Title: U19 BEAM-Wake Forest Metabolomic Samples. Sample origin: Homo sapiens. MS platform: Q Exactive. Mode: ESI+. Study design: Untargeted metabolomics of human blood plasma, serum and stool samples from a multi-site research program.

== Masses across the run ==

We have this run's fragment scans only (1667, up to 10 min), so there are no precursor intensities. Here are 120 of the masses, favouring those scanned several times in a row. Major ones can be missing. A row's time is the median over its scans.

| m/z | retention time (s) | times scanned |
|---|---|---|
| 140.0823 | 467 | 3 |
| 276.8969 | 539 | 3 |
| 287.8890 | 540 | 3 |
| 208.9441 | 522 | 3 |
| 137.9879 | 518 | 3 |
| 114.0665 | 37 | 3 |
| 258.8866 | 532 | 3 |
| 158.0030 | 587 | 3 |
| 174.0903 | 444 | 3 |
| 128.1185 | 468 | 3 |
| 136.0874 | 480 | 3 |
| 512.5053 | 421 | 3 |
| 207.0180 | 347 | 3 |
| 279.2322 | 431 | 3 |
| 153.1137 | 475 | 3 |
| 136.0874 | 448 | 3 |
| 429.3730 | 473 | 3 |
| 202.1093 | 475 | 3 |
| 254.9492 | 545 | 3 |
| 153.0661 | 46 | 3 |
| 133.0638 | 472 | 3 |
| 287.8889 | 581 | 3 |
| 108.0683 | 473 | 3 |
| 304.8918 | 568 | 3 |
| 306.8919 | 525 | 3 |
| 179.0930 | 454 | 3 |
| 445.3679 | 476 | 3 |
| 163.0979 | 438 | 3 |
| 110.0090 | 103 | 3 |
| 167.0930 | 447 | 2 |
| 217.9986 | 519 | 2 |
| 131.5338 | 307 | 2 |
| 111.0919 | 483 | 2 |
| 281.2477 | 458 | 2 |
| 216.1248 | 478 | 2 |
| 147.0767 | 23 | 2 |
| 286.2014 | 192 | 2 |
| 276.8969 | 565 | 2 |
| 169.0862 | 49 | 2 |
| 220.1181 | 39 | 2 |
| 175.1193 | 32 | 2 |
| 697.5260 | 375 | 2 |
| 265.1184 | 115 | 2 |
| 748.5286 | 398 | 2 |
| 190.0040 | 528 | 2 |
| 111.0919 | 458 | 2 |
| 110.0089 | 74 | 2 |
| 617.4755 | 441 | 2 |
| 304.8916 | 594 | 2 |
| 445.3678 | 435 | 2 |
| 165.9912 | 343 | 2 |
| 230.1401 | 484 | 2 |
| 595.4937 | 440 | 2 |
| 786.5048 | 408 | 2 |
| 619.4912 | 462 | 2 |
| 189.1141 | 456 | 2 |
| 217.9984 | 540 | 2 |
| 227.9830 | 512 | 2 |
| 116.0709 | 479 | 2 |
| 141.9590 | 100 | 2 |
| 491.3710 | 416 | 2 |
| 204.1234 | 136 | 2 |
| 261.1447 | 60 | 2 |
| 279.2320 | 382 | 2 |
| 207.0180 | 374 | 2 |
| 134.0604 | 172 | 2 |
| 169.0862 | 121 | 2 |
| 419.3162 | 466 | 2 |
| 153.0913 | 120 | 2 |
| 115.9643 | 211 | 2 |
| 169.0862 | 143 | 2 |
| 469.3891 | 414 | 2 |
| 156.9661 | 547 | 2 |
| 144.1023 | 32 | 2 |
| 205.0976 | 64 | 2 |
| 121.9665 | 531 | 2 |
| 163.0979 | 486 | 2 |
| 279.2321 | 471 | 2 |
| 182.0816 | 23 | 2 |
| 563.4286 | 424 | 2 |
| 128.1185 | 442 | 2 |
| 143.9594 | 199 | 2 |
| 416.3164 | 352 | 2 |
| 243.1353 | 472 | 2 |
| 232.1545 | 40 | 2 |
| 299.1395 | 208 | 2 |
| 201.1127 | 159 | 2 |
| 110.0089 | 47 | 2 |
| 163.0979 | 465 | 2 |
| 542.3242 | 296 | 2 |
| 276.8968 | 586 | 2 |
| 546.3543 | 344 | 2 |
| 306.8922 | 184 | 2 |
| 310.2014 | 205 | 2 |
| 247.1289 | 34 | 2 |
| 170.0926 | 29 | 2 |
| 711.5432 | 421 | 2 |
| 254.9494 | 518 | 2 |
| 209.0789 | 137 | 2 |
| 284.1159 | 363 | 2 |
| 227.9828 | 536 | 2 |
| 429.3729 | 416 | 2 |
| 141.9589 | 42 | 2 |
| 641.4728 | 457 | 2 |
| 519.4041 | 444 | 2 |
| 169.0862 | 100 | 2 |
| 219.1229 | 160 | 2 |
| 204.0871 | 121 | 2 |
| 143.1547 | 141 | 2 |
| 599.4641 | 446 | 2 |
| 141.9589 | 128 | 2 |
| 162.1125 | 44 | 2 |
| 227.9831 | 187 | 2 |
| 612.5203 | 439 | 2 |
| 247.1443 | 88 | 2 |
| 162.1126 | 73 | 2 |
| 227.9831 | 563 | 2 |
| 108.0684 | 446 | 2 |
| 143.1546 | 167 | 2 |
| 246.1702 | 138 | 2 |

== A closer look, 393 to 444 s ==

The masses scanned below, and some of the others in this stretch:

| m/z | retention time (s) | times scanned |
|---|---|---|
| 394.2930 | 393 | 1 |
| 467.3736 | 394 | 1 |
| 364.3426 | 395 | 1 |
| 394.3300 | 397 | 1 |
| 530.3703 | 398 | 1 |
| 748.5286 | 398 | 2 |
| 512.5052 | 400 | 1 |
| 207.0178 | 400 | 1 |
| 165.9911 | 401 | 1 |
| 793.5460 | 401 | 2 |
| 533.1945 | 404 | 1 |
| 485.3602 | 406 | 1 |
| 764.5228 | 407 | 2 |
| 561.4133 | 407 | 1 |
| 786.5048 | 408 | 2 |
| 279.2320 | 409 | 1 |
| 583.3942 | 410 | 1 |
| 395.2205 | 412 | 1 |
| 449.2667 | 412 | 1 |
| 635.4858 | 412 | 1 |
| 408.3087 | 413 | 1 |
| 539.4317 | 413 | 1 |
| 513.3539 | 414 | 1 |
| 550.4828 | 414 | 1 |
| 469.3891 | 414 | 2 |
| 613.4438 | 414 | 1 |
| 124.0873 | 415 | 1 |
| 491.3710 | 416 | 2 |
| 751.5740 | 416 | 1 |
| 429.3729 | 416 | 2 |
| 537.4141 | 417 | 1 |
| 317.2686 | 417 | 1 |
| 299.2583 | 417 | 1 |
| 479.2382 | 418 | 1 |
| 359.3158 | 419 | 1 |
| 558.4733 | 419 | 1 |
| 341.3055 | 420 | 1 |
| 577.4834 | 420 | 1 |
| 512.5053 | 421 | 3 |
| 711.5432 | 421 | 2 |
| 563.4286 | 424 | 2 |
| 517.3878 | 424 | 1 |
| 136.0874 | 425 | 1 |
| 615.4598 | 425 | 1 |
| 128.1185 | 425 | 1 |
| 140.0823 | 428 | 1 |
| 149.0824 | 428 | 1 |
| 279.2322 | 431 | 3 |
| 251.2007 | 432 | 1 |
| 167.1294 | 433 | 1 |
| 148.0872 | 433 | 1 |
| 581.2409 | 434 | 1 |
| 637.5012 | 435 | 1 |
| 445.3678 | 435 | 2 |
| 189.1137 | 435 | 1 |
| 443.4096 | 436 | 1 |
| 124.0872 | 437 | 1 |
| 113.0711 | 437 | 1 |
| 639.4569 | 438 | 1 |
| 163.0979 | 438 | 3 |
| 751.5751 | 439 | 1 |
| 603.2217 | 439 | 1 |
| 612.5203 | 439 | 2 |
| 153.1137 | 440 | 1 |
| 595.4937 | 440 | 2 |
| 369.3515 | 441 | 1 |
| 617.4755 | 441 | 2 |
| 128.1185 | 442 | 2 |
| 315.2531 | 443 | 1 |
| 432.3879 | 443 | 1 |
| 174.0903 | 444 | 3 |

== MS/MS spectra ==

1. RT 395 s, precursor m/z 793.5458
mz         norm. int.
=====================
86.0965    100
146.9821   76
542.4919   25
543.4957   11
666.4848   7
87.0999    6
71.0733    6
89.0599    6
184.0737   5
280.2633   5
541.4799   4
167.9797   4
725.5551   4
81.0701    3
Low-mass fragments fit 89.0599 C4H9O2+, 86.0965 C5H12N+.

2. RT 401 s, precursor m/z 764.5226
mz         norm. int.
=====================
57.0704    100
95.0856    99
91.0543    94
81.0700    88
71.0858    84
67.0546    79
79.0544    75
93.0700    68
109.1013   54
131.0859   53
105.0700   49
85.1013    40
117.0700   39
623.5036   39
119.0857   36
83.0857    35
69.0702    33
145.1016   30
Lipid PE 38:6 (C43H74NO8P, [M+H]+); chains and positions are not fixed. Confidence 0.96.
Assigned peaks:
- 623.5036 C41H67O4+
- 145.1016 C11H13+
- 131.0859 C10H11+
- 119.0857 C9H11+
- 117.0700 C9H9+
- 109.1013 C8H13+
- 105.0700 C8H9+
- 95.0856 C7H11+
- 93.0700 C7H9+
- 91.0543 C7H7+
- 85.1013 C6H13+
- 83.0857 C6H11+
- 81.0700 C6H9+
- 79.0544 C6H7+
- 71.0858 C5H11+
- 69.0702 C5H9+
- 67.0546 C5H7+
- 57.0704 C4H9+

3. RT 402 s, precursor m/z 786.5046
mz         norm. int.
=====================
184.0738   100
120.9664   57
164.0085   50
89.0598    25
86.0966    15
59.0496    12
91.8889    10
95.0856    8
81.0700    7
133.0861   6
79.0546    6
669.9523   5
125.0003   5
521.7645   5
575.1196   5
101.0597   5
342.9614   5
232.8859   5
Comes out with scan 2, and the two masses fit one molecule, C43H74NO8P, as [M+H]+ there and [M+Na]+ here. The ion is then C43H74NNaO8P+.
Assigned peaks:
- 164.0085 C2H8NNaO4P+
- 101.0597 C5H9O2+
- 95.0856 C7H11+
- 86.0966 C5H12N+
- 81.0700 C6H9+
- 79.0546 C6H7+
- 59.0496 C3H7O+

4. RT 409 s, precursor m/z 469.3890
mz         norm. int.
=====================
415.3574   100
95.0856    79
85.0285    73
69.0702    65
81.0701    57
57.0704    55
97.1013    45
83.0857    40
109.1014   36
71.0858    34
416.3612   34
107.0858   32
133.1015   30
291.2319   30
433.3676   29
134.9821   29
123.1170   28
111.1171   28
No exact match. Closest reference: MG 24:1 ([M+H]+ 441.3938), shifted by +27.9949 (+CO). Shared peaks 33, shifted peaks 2. So [M+H]+ of C28H52O5. The formula is firmer than the structure.
Assigned peaks:
- 133.1015 C10H13+
- 123.1170 C9H15+
- 111.1171 C8H15+
- 109.1014 C8H13+
- 107.0858 C8H11+
- 97.1013 C7H13+
- 95.0856 C7H11+
- 85.0285 C4H5O2+
- 83.0857 C6H11+
- 81.0701 C6H9+
- 71.0858 C5H11+
- 69.0702 C5H9+
- 57.0704 C4H9+

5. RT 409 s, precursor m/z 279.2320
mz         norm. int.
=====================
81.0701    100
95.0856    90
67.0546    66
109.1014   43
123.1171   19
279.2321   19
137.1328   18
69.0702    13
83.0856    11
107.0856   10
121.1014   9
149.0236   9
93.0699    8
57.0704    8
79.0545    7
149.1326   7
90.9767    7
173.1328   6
The ion is C18H31O2+. Confidence 1.00. Class: Fatty Acyls.
Assigned peaks:
- 279.2321 C18H31O2+ (precursor)
- 149.1326 C11H17+
- 137.1328 C10H17+
- 123.1171 C9H15+
- 121.1014 C9H13+
- 109.1014 C8H13+
- 107.0856 C8H11+
- 95.0856 C7H11+
- 93.0699 C7H9+
- 83.0856 C6H11+
- 81.0701 C6H9+
- 79.0545 C6H7+
- 69.0702 C5H9+
- 67.0546 C5H7+
- 57.0704 C4H9+

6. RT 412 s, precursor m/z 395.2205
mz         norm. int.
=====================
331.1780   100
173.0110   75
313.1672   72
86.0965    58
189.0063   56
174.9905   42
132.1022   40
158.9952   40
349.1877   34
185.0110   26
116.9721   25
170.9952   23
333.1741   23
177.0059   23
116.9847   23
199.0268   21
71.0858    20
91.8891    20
Low-mass fragments fit 132.1022 C6H14NO2+, 86.0965 C5H12N+, 71.0858 C5H11+.

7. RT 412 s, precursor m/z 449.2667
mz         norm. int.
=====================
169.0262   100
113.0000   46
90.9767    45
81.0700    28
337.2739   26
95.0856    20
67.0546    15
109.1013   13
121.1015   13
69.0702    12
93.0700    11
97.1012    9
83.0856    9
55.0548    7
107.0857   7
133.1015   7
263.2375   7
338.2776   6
Tentatively CCCCCC=CCC=CCCCCCCCC(=O)OCC(O)COP(=O)(O)OC or a related isomer (C22H41O7P, [M+H]+). Confidence 0.52. Class: Glycerophospholipids.
Assigned peaks:
- 337.2739 C21H37O3+
- 263.2375 C18H31O+
- 169.0262 C4H10O5P+
- 133.1015 C10H13+
- 121.1015 C9H13+
- 113.0000 CH6O4P+
- 109.1013 C8H13+
- 107.0857 C8H11+
- 97.1012 C7H13+
- 95.0856 C7H11+
- 93.0700 C7H9+
- 83.0856 C6H11+
- 81.0700 C6H9+
- 69.0702 C5H9+
- 67.0546 C5H7+
- 55.0548 C4H7+
Candidates for C22H41O7P [M+H]+, with the chance of each:
- CCCCCC=CCC=CCCCCCCCC(=O)OCC(O)COP(=O)(O)OC: 0.25
- CCCCCC=CCC=CCCCCCCCC(=O)OC(CO)COP(=O)(O)OC (in silico): 0.05
- not listed: 0.70

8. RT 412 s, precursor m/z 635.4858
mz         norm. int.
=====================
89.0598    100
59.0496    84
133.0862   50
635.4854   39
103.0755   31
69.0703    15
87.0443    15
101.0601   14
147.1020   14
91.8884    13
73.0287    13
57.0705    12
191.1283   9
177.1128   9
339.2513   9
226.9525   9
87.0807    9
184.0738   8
Low-mass fragments fit 147.1020 C7H15O3+, 133.0862 C6H13O3+, 103.0755 C5H11O2+, 101.0601 C5H9O2+, 89.0598 C4H9O2+, 87.0807 C5H11O+, 87.0443 C4H7O2+, 73.0287 C3H5O2+, 69.0703 C5H9+, 59.0496 C3H7O+.

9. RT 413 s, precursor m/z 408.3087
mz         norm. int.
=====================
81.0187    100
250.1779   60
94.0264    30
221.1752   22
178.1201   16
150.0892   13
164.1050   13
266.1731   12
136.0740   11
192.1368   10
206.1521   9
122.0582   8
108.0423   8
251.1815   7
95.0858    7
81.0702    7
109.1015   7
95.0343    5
Low-mass fragments fit 109.1015 C8H13+, 95.0858 C7H11+, 81.0702 C6H9+.

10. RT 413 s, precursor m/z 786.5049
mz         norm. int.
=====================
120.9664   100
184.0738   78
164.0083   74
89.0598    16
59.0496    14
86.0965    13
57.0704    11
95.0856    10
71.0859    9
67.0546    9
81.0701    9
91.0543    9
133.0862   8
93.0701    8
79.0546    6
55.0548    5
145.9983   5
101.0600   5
This mass peaks at the same time as that of scan 2, and the two masses fit one molecule, C43H74NO8P, as [M+H]+ there and [M+Na]+ here. The ion is then C43H74NNaO8P+.
Assigned peaks:
- 164.0083 C2H8NNaO4P+
- 145.9983 C2H6NNaO3P+
- 101.0600 C5H9O2+
- 95.0856 C7H11+
- 93.0701 C7H9+
- 91.0543 C7H7+
- 86.0965 C5H12N+
- 81.0701 C6H9+
- 79.0546 C6H7+
- 71.0859 C5H11+
- 67.0546 C5H7+
- 59.0496 C3H7O+
- 57.0704 C4H9+
- 55.0548 C4H7+

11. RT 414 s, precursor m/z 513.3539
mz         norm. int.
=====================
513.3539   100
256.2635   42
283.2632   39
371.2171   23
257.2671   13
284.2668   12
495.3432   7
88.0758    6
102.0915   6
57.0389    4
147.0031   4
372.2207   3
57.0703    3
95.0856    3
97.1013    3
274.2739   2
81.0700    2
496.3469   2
Comes out with scan 4, and together they fit one molecule, C28H52O5, as [M+H]+ there and [M+2Na-H]+ here. From this scan alone: Tentative composition C27H49N2O7+. This scan alone may not settle the call. Confidence 0.78.
Assigned peaks:
- 513.3539 C27H49N2O7+ (precursor)
- 495.3432 C27H47N2O6+ loss of H2O
- 283.2632 C18H35O2+
- 274.2739 C16H36NO2+
- 256.2635 C16H34NO+
- 147.0031 C3H3N2O5+
- 102.0915 C5H12NO+
- 97.1013 C7H13+
- 95.0856 C7H11+
- 88.0758 C4H10NO+
- 81.0700 C6H9+
- 57.0703 C4H9+

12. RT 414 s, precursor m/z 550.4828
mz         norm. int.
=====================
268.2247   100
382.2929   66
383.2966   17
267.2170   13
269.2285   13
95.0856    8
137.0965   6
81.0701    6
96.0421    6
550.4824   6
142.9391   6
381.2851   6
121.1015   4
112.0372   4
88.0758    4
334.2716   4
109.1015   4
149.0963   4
Low-mass fragments fit 137.0965 C9H13O+, 95.0856 C7H11+, 81.0701 C6H9+.

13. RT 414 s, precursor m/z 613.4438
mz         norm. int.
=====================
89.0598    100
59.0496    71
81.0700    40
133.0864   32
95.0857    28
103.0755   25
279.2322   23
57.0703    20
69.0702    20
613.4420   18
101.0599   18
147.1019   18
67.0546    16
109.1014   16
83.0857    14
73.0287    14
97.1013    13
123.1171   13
Tentative composition C36H62NaO6+. This ion alone may not settle the call. Confidence 0.84.
Assigned peaks:
- 613.4420 C36H62NaO6+ (precursor)
- 279.2322 C18H31O2+
- 147.1019 C7H15O3+
- 123.1171 C9H15+
- 109.1014 C8H13+
- 103.0755 C5H11O2+
- 101.0599 C5H9O2+
- 97.1013 C7H13+
- 95.0857 C7H11+
- 83.0857 C6H11+
- 81.0700 C6H9+
- 73.0287 C3H5O2+
- 69.0702 C5H9+
- 67.0546 C5H7+
- 59.0496 C3H7O+
- 57.0703 C4H9+

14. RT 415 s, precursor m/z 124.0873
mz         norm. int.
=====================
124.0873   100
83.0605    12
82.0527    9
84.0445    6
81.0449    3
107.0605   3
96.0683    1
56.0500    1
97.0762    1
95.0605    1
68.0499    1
The ion is C6H10N3+. Confidence 1.00.
Assigned peaks:
- 124.0873 C6H10N3+ (precursor)
- 107.0605 C6H7N2+ loss of NH3
- 97.0762 C5H9N2+ loss of HCN
- 95.0605 C5H7N2+ loss of CH3N
- 83.0605 C4H7N2+ loss of C2H3N
- 81.0449 C4H5N2+ loss of C2H5N
- 68.0499 C4H6N+ loss of C2H4N2
- 56.0500 C3H6N+ loss of C3H4N2

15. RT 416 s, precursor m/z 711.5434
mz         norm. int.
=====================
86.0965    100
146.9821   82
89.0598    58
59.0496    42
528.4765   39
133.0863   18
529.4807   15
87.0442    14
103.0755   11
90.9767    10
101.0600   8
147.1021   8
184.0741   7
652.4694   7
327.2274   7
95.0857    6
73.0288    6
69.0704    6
A weak lead: SM 33:1;O2, C38H77N2O6P, [M+Na]+. Confidence 0.54.
Assigned peaks:
- 652.4694 C35H68NNaO6P+ loss of C3H9N
- 528.4765 C33H63NNaO2+
- 147.1021 C7H15O3+
- 146.9821 C2H5NaO4P+
- 103.0755 C5H11O2+
- 101.0600 C5H9O2+
- 95.0857 C7H11+
- 87.0442 C4H7O2+
- 86.0965 C5H12N+
- 73.0288 C3H5O2+
- 69.0704 C5H9+
- 59.0496 C3H7O+

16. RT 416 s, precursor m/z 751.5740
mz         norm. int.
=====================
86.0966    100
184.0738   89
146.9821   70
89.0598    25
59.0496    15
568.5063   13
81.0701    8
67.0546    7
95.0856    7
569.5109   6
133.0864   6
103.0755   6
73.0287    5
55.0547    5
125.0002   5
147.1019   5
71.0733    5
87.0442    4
C41H81N2NaO6P+; most likely C41H81N2O6P as [M+Na]+. No structure assigned. Confidence 0.78.
Assigned peaks:
- 568.5063 C36H67NNaO2+
- 147.1019 C7H15O3+
- 146.9821 C2H5NaO4P+
- 103.0755 C5H11O2+
- 95.0856 C7H11+
- 87.0442 C4H7O2+
- 86.0966 C5H12N+
- 81.0701 C6H9+
- 73.0287 C3H5O2+
- 67.0546 C5H7+
- 59.0496 C3H7O+
- 55.0547 C4H7+

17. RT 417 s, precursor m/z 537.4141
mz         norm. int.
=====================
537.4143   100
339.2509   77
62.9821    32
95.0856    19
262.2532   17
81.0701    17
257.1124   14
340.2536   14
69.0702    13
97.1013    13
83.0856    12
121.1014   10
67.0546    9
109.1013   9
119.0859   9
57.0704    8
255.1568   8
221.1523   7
Low-mass fragments fit 121.1014 C9H13+, 119.0859 C9H11+, 109.1013 C8H13+, 97.1013 C7H13+, 95.0856 C7H11+, 83.0856 C6H11+, 81.0701 C6H9+, 69.0702 C5H9+, 67.0546 C5H7+, 57.0704 C4H9+.

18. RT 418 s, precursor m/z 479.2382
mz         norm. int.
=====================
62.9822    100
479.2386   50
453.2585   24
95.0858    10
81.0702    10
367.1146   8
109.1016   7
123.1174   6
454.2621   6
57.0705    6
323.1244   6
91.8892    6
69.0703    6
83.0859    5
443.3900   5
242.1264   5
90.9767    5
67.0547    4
Low-mass fragments fit 123.1174 C9H15+, 109.1016 C8H13+, 95.0858 C7H11+, 83.0859 C6H11+, 81.0702 C6H9+, 69.0703 C5H9+.

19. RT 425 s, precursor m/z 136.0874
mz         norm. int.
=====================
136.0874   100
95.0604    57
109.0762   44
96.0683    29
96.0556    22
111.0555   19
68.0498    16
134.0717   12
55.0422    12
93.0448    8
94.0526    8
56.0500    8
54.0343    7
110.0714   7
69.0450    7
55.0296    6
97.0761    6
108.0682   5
The ion is C7H10N3+. Confidence 0.94.
Assigned peaks:
- 136.0874 C7H10N3+ (precursor)
- 110.0714 C5H8N3+ loss of C2H2
- 109.0762 C6H9N2+ loss of HCN
- 97.0761 C5H9N2+ loss of C2HN
- 96.0556 C4H6N3+ loss of C3H4
- 95.0604 C5H7N2+ loss of C2H3N
- 94.0526 C5H6N2+•
- 93.0448 C5H5N2+ loss of C2H5N
- 69.0450 C3H5N2+ loss of C4H5N
- 68.0498 C4H6N+ loss of C3H4N2
- 56.0500 C3H6N+ loss of C4H4N2
- 55.0296 C2H3N2+ loss of C5H7N
- 54.0343 C3H4N+ loss of C4H6N2

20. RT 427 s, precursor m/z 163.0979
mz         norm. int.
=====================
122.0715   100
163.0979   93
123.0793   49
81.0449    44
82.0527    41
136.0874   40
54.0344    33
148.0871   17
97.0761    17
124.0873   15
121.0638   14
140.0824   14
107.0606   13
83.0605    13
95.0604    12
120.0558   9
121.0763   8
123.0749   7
The ion is C8H11N4+. Confidence 1.00.
Assigned peaks:
- 163.0979 C8H11N4+ (precursor)
- 136.0874 C7H10N3+ loss of HCN
- 124.0873 C6H10N3+ loss of C2HN
- 123.0793 C6H9N3+•
- 122.0715 C6H8N3+ loss of C2H3N
- 121.0763 C7H9N2+ loss of CH2N2
- 121.0638 C6H7N3+•
- 120.0558 C6H6N3+ loss of C2H5N
- 107.0606 C6H7N2+ loss of C2H4N2
- 97.0761 C5H9N2+ loss of C3H2N2
- 95.0604 C5H7N2+ loss of C3H4N2
- 83.0605 C4H7N2+ loss of C4H4N2
- 81.0449 C4H5N2+ loss of C4H6N2
- 54.0344 C3H4N+

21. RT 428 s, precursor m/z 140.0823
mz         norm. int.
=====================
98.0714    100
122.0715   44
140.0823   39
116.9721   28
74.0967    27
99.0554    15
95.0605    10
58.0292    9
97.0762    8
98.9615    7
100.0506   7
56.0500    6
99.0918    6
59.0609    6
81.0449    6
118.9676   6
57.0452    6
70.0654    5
C6H10N3O+; most likely C6H9N3O as [M+H]+. No structure assigned. Confidence 0.91.
Assigned peaks:
- 140.0823 C6H10N3O+ (precursor)
- 122.0715 C6H8N3+ loss of H2O
- 100.0506 C3H6N3O+ loss of C3H4
- 99.0554 C4H7N2O+ loss of C2H3N
- 98.0714 C4H8N3+ loss of C2H2O
- 97.0762 C5H9N2+ loss of HNCO
- 95.0605 C5H7N2+ loss of CH3NO
- 81.0449 C4H5N2+ loss of C2H5NO
- 70.0654 C4H8N+ loss of C2H2N2O
- 59.0609 C2H7N2+ loss of C4H3NO
- 58.0292 C2H4NO+ loss of C4H6N2
- 57.0452 C2H5N2+ loss of C4H5NO
- 56.0500 C3H6N+ loss of C3H4N2O

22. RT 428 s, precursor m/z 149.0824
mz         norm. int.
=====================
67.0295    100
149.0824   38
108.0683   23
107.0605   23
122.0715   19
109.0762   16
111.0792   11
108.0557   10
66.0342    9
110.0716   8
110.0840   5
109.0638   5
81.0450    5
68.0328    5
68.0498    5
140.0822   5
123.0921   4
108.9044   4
The ion is C7H9N4+. Confidence 1.00.
Assigned peaks:
- 149.0824 C7H9N4+ (precursor)
- 122.0715 C6H8N3+ loss of HCN
- 110.0716 C5H8N3+ loss of C2HN
- 109.0762 C6H9N2+ loss of CN2
- 108.0683 C6H8N2+•
- 108.0557 C5H6N3+ loss of C2H3N
- 107.0605 C6H7N2+ loss of CH2N2
- 81.0450 C4H5N2+ loss of C3H4N2
- 68.0498 C4H6N+ loss of C3H3N3
- 67.0295 C3H3N2+ loss of C4H6N2
- 66.0342 C4H4N+ loss of C3H5N3

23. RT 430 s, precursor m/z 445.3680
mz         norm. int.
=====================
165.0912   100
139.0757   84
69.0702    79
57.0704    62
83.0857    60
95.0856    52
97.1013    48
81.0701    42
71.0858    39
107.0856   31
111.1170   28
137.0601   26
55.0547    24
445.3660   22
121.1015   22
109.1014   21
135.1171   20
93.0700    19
The ion is C29H49O3+. Confidence 0.98.
Assigned peaks:
- 445.3660 C29H49O3+ (precursor)
- 165.0912 C10H13O2+
- 139.0757 C8H11O2+
- 137.0601 C8H9O2+
- 135.1171 C10H15+
- 121.1015 C9H13+
- 111.1170 C8H15+
- 109.1014 C8H13+
- 107.0856 C8H11+
- 97.1013 C7H13+
- 95.0856 C7H11+
- 93.0700 C7H9+
- 83.0857 C6H11+
- 81.0701 C6H9+
- 71.0858 C5H11+
- 69.0702 C5H9+
- 57.0704 C4H9+
- 55.0547 C4H7+
Candidates for C29H48O3 [M+H]+, with the chance of each:
- CC(=CC(=O)c1c(C)c(O)c(C)c(C)c1O)CCCC(C)CCCC(C)CCCC(C)C: 0.06
- CC(=CCC1=C(C)C(=O)C2(C)OC2(C)C1=O)CCCC(C)CCCC(C)CCCC(C)C: 0.03
- Cc1c(C)c2c(c(C=O)c1O)CCC(C)(CCCC(C)CCCC(C)CCCC(C)C)O2: 0.03
- Cc1cc2c(c(C)c1O)C(=O)CC(C)(CCCC(C)CCCC(C)CCCCC(C)C)O2 (in silico): 0.03
- not listed: 0.85

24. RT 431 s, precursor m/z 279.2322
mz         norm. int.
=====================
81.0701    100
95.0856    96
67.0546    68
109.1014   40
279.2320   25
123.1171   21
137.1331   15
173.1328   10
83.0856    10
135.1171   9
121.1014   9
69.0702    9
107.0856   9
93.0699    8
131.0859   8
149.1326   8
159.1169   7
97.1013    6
The ion is C18H31O2+. Confidence 1.00. Class: Fatty Acyls.
Assigned peaks:
- 279.2320 C18H31O2+ (precursor)
- 149.1326 C11H17+
- 137.1331 C10H17+
- 135.1171 C10H15+
- 131.0859 C10H11+
- 123.1171 C9H15+
- 121.1014 C9H13+
- 109.1014 C8H13+
- 107.0856 C8H11+
- 97.1013 C7H13+
- 95.0856 C7H11+
- 93.0699 C7H9+
- 83.0856 C6H11+
- 81.0701 C6H9+
- 69.0702 C5H9+
- 67.0546 C5H7+

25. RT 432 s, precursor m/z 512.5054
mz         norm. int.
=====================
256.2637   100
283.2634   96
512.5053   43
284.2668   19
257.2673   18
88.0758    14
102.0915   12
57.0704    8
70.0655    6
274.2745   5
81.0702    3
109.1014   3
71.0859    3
The ion is C32H66NO3+. Confidence 0.99.
Assigned peaks:
- 512.5053 C32H66NO3+ (precursor)
- 283.2634 C18H35O2+
- 274.2745 C16H36NO2+
- 256.2637 C16H34NO+
- 102.0915 C5H12NO+
- 88.0758 C4H10NO+
- 70.0655 C4H8N+
- 57.0704 C4H9+

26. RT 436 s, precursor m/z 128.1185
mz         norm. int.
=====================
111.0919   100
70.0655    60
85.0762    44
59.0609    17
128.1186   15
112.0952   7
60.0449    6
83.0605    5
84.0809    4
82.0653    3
The ion is C6H14N3+. Confidence 1.00.
Assigned peaks:
- 128.1186 C6H14N3+ (precursor)
- 111.0919 C6H11N2+ loss of NH3
- 85.0762 C4H9N2+ loss of C2H5N
- 84.0809 C5H10N+ loss of CH4N2
- 83.0605 C4H7N2+ loss of C2H7N
- 70.0655 C4H8N+ loss of C2H6N2
- 59.0609 C2H7N2+ loss of C4H7N
Candidates for C6H13N3 [M+H]+, with the chance of each:
- 2-(2-methyl-4,5-dihydroimidazol-1-yl)ethanamine, CC1=NCCN1CCN: 0.10
- not listed: 0.90

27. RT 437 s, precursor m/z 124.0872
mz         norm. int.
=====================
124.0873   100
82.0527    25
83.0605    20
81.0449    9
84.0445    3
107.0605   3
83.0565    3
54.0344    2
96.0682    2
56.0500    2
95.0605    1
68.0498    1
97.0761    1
The ion is C6H10N3+. Confidence 1.00.
Assigned peaks:
- 124.0873 C6H10N3+ (precursor)
- 107.0605 C6H7N2+ loss of NH3
- 97.0761 C5H9N2+ loss of HCN
- 95.0605 C5H7N2+ loss of CH3N
- 83.0605 C4H7N2+ loss of C2H3N
- 81.0449 C4H5N2+ loss of C2H5N
- 68.0498 C4H6N+ loss of C2H4N2
- 56.0500 C3H6N+ loss of C3H4N2
- 54.0344 C3H4N+ loss of C3H6N2

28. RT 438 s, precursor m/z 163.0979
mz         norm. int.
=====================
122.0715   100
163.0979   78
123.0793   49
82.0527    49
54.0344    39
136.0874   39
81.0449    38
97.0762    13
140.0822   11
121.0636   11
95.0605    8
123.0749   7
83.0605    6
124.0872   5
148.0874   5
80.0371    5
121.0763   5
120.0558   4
The ion is C8H11N4+. Confidence 1.00.
Assigned peaks:
- 163.0979 C8H11N4+ (precursor)
- 136.0874 C7H10N3+ loss of HCN
- 124.0872 C6H10N3+ loss of C2HN
- 123.0793 C6H9N3+•
- 122.0715 C6H8N3+ loss of C2H3N
- 121.0763 C7H9N2+ loss of CH2N2
- 121.0636 C6H7N3+•
- 120.0558 C6H6N3+ loss of C2H5N
- 97.0762 C5H9N2+ loss of C3H2N2
- 95.0605 C5H7N2+ loss of C3H4N2
- 83.0605 C4H7N2+ loss of C4H4N2
- 81.0449 C4H5N2+ loss of C4H6N2
- 54.0344 C3H4N+

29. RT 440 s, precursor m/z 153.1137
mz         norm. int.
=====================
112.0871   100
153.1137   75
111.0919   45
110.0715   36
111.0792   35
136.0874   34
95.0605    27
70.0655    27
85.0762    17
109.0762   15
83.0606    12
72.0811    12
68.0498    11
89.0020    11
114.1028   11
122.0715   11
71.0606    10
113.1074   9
The ion is C7H13N4+. Confidence 1.00.
Assigned peaks:
- 153.1137 C7H13N4+ (precursor)
- 136.0874 C7H10N3+ loss of NH3
- 122.0715 C6H8N3+ loss of CH5N
- 114.1028 C5H12N3+ loss of C2HN
- 113.1074 C6H13N2+ loss of CN2
- 112.0871 C5H10N3+ loss of C2H3N
- 111.0919 C6H11N2+ loss of CH2N2
- 110.0715 C5H8N3+ loss of C2H5N
- 109.0762 C6H9N2+ loss of CH4N2
- 95.0605 C5H7N2+ loss of C2H6N2
- 85.0762 C4H9N2+ loss of C3H4N2
- 83.0606 C4H7N2+ loss of C3H6N2
- 72.0811 C4H10N+ loss of C3H3N3
- 71.0606 C3H7N2+ loss of C4H6N2
- 70.0655 C4H8N+ loss of C3H5N3
- 68.0498 C4H6N+ loss of C3H7N3

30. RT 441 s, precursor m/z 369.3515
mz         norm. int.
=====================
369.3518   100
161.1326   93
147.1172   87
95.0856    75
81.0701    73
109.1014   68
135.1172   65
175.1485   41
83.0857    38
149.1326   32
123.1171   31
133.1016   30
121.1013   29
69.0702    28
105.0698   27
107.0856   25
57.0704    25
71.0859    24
The ion is C27H45+. Confidence 1.00. Class: Steroids and steroid derivatives.
Assigned peaks:
- 369.3518 C27H45+ (precursor)
- 175.1485 C13H19+
- 161.1326 C12H17+
- 149.1326 C11H17+
- 147.1172 C11H15+
- 135.1172 C10H15+
- 133.1016 C10H13+
- 123.1171 C9H15+
- 121.1013 C9H13+
- 109.1014 C8H13+
- 107.0856 C8H11+
- 105.0698 C8H9+
- 95.0856 C7H11+
- 83.0857 C6H11+
- 81.0701 C6H9+
- 71.0859 C5H11+
- 69.0702 C5H9+
- 57.0704 C4H9+

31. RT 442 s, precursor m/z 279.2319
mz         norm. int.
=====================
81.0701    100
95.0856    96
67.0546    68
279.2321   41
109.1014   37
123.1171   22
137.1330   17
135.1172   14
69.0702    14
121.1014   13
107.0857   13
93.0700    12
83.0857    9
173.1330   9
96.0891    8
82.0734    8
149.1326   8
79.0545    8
The ion is C18H31O2+. Confidence 1.00. Class: Fatty Acyls.
Assigned peaks:
- 279.2321 C18H31O2+ (precursor)
- 149.1326 C11H17+
- 137.1330 C10H17+
- 135.1172 C10H15+
- 123.1171 C9H15+
- 121.1014 C9H13+
- 109.1014 C8H13+
- 107.0857 C8H11+
- 95.0856 C7H11+
- 93.0700 C7H9+
- 83.0857 C6H11+
- 81.0701 C6H9+
- 79.0545 C6H7+
- 69.0702 C5H9+
- 67.0546 C5H7+

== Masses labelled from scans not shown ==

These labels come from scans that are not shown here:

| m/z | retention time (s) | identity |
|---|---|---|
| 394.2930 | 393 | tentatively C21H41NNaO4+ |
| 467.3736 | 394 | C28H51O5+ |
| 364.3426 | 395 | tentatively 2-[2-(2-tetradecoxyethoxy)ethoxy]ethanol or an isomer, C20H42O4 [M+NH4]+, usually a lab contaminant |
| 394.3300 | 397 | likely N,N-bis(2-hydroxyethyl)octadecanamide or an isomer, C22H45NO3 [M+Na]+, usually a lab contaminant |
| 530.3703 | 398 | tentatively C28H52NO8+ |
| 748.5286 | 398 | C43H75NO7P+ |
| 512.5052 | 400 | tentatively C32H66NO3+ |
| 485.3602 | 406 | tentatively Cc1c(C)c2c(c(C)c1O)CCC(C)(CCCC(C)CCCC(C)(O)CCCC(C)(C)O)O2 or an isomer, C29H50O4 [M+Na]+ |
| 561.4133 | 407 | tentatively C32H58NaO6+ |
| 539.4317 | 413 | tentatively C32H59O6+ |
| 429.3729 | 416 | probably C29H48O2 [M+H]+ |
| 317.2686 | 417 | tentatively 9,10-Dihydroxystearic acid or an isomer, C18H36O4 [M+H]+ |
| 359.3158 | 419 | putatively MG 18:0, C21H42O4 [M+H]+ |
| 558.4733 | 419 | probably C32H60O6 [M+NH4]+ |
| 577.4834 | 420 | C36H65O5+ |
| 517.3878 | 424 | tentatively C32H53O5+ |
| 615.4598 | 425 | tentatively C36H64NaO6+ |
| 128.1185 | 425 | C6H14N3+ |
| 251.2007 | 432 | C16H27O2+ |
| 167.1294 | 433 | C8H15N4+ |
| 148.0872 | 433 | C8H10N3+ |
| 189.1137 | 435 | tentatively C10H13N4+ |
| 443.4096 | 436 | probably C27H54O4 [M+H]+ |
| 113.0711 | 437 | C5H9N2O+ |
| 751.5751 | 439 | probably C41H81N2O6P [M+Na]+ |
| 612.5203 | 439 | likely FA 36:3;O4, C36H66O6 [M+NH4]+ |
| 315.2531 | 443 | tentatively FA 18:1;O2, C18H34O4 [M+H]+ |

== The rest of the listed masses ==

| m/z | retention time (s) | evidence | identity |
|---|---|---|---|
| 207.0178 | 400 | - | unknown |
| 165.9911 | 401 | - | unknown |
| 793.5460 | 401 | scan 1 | unknown |
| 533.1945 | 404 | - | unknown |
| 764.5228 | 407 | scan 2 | PE 38:6, C43H74NO8P [M+H]+ |
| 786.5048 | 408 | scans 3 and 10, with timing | probably [M+Na]+ of the molecule that gives 764.5228 (PE 38:6) |
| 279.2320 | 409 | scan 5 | C18H31O2+ |
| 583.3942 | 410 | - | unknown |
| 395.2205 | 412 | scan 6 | unknown |
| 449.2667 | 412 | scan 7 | tentatively CCCCCC=CCC=CCCCCCCCC(=O)OCC(O)COP(=O)(O)OC or an isomer, C22H41O7P [M+H]+ |
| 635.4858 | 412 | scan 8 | unknown |
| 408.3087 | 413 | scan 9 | unknown |
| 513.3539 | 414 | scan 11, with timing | tentatively C27H49N2O7+, though it may just be [M+2Na-H]+ of the molecule that gives 469.3891 (C28H52O5) |
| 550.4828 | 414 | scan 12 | unknown |
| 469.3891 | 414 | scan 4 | probably C28H52O5 [M+H]+ |
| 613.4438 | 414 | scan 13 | tentatively C36H62NaO6+ |
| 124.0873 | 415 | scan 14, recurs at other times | C6H10N3+ (perhaps background, or a peak's tail) |
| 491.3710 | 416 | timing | probably [M+Na]+ of the molecule that gives 469.3891 (C28H52O5) |
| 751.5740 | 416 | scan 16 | probably C41H81N2O6P [M+Na]+ |
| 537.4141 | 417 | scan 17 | unknown |
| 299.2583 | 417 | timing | probably [M+H-H2O]+ of the molecule that gives 317.2686 (tentatively 9,10-Dihydroxystearic acid or an isomer) |
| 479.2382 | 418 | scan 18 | unknown |
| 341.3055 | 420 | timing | probably [M+H-H2O]+ of the molecule that gives 359.3158 (putatively MG 18:0) |
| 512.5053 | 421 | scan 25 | C32H66NO3+ |
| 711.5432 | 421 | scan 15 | tentatively SM 33:1;O2, C38H77N2O6P [M+Na]+ |
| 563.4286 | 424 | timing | probably [M+Na]+ of the molecule that gives 558.4733 (C32H60O6) |
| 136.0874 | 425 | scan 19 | C7H10N3+ |
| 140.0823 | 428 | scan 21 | probably C6H9N3O [M+H]+ |
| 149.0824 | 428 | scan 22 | C7H9N4+ |
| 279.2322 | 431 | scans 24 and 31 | C18H31O2+ |
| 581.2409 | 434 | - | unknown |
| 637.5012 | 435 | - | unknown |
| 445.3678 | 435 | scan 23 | C29H49O3+ |
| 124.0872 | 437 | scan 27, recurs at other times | C6H10N3+ (perhaps background, or a peak's tail) |
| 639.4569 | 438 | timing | probably [M+2Na-H]+ of the molecule that gives 612.5203 (likely FA 36:3;O4) |
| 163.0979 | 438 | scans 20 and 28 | C8H11N4+ |
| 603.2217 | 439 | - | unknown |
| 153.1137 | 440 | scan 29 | C7H13N4+ |
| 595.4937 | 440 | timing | probably [M+H]+ of the molecule that gives 612.5203 (likely FA 36:3;O4) |
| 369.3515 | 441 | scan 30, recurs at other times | C27H45+ (perhaps background, or a peak's tail) |
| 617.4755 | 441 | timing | probably [M+Na]+ of the molecule that gives 612.5203 (likely FA 36:3;O4) |
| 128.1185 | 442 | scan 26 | C6H14N3+ |
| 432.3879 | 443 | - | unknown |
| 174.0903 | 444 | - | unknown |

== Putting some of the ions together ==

- At 407 s, 2 masses probably come from one molecule, PE 38:6 (C43H74NO8P): 764.5228 [M+H]+ and 786.5048 [M+Na]+.
- At 414 s, 2 masses probably come from one molecule, C28H52O5: 469.3891 [M+H]+ and 491.3710 [M+Na]+.
- At 417 s, 2 masses probably come from one molecule, tentatively 9,10-Dihydroxystearic acid or an isomer (C18H36O4): 317.2686 [M+H]+ and 299.2583 [M+H-H2O]+.
- At 419 s, 2 masses probably come from one molecule, putatively MG 18:0 (C21H42O4): 359.3158 [M+H]+ and 341.3055 [M+H-H2O]+.
- At 419 s, 2 masses probably come from one molecule, C32H60O6: 558.4733 [M+NH4]+ and 563.4286 [M+Na]+.
- At 439 s, 4 masses probably come from one molecule, likely FA 36:3;O4 (C36H66O6): 612.5203 [M+NH4]+, 595.4937 [M+H]+, 617.4755 [M+Na]+ and 639.4569 [M+2Na-H]+.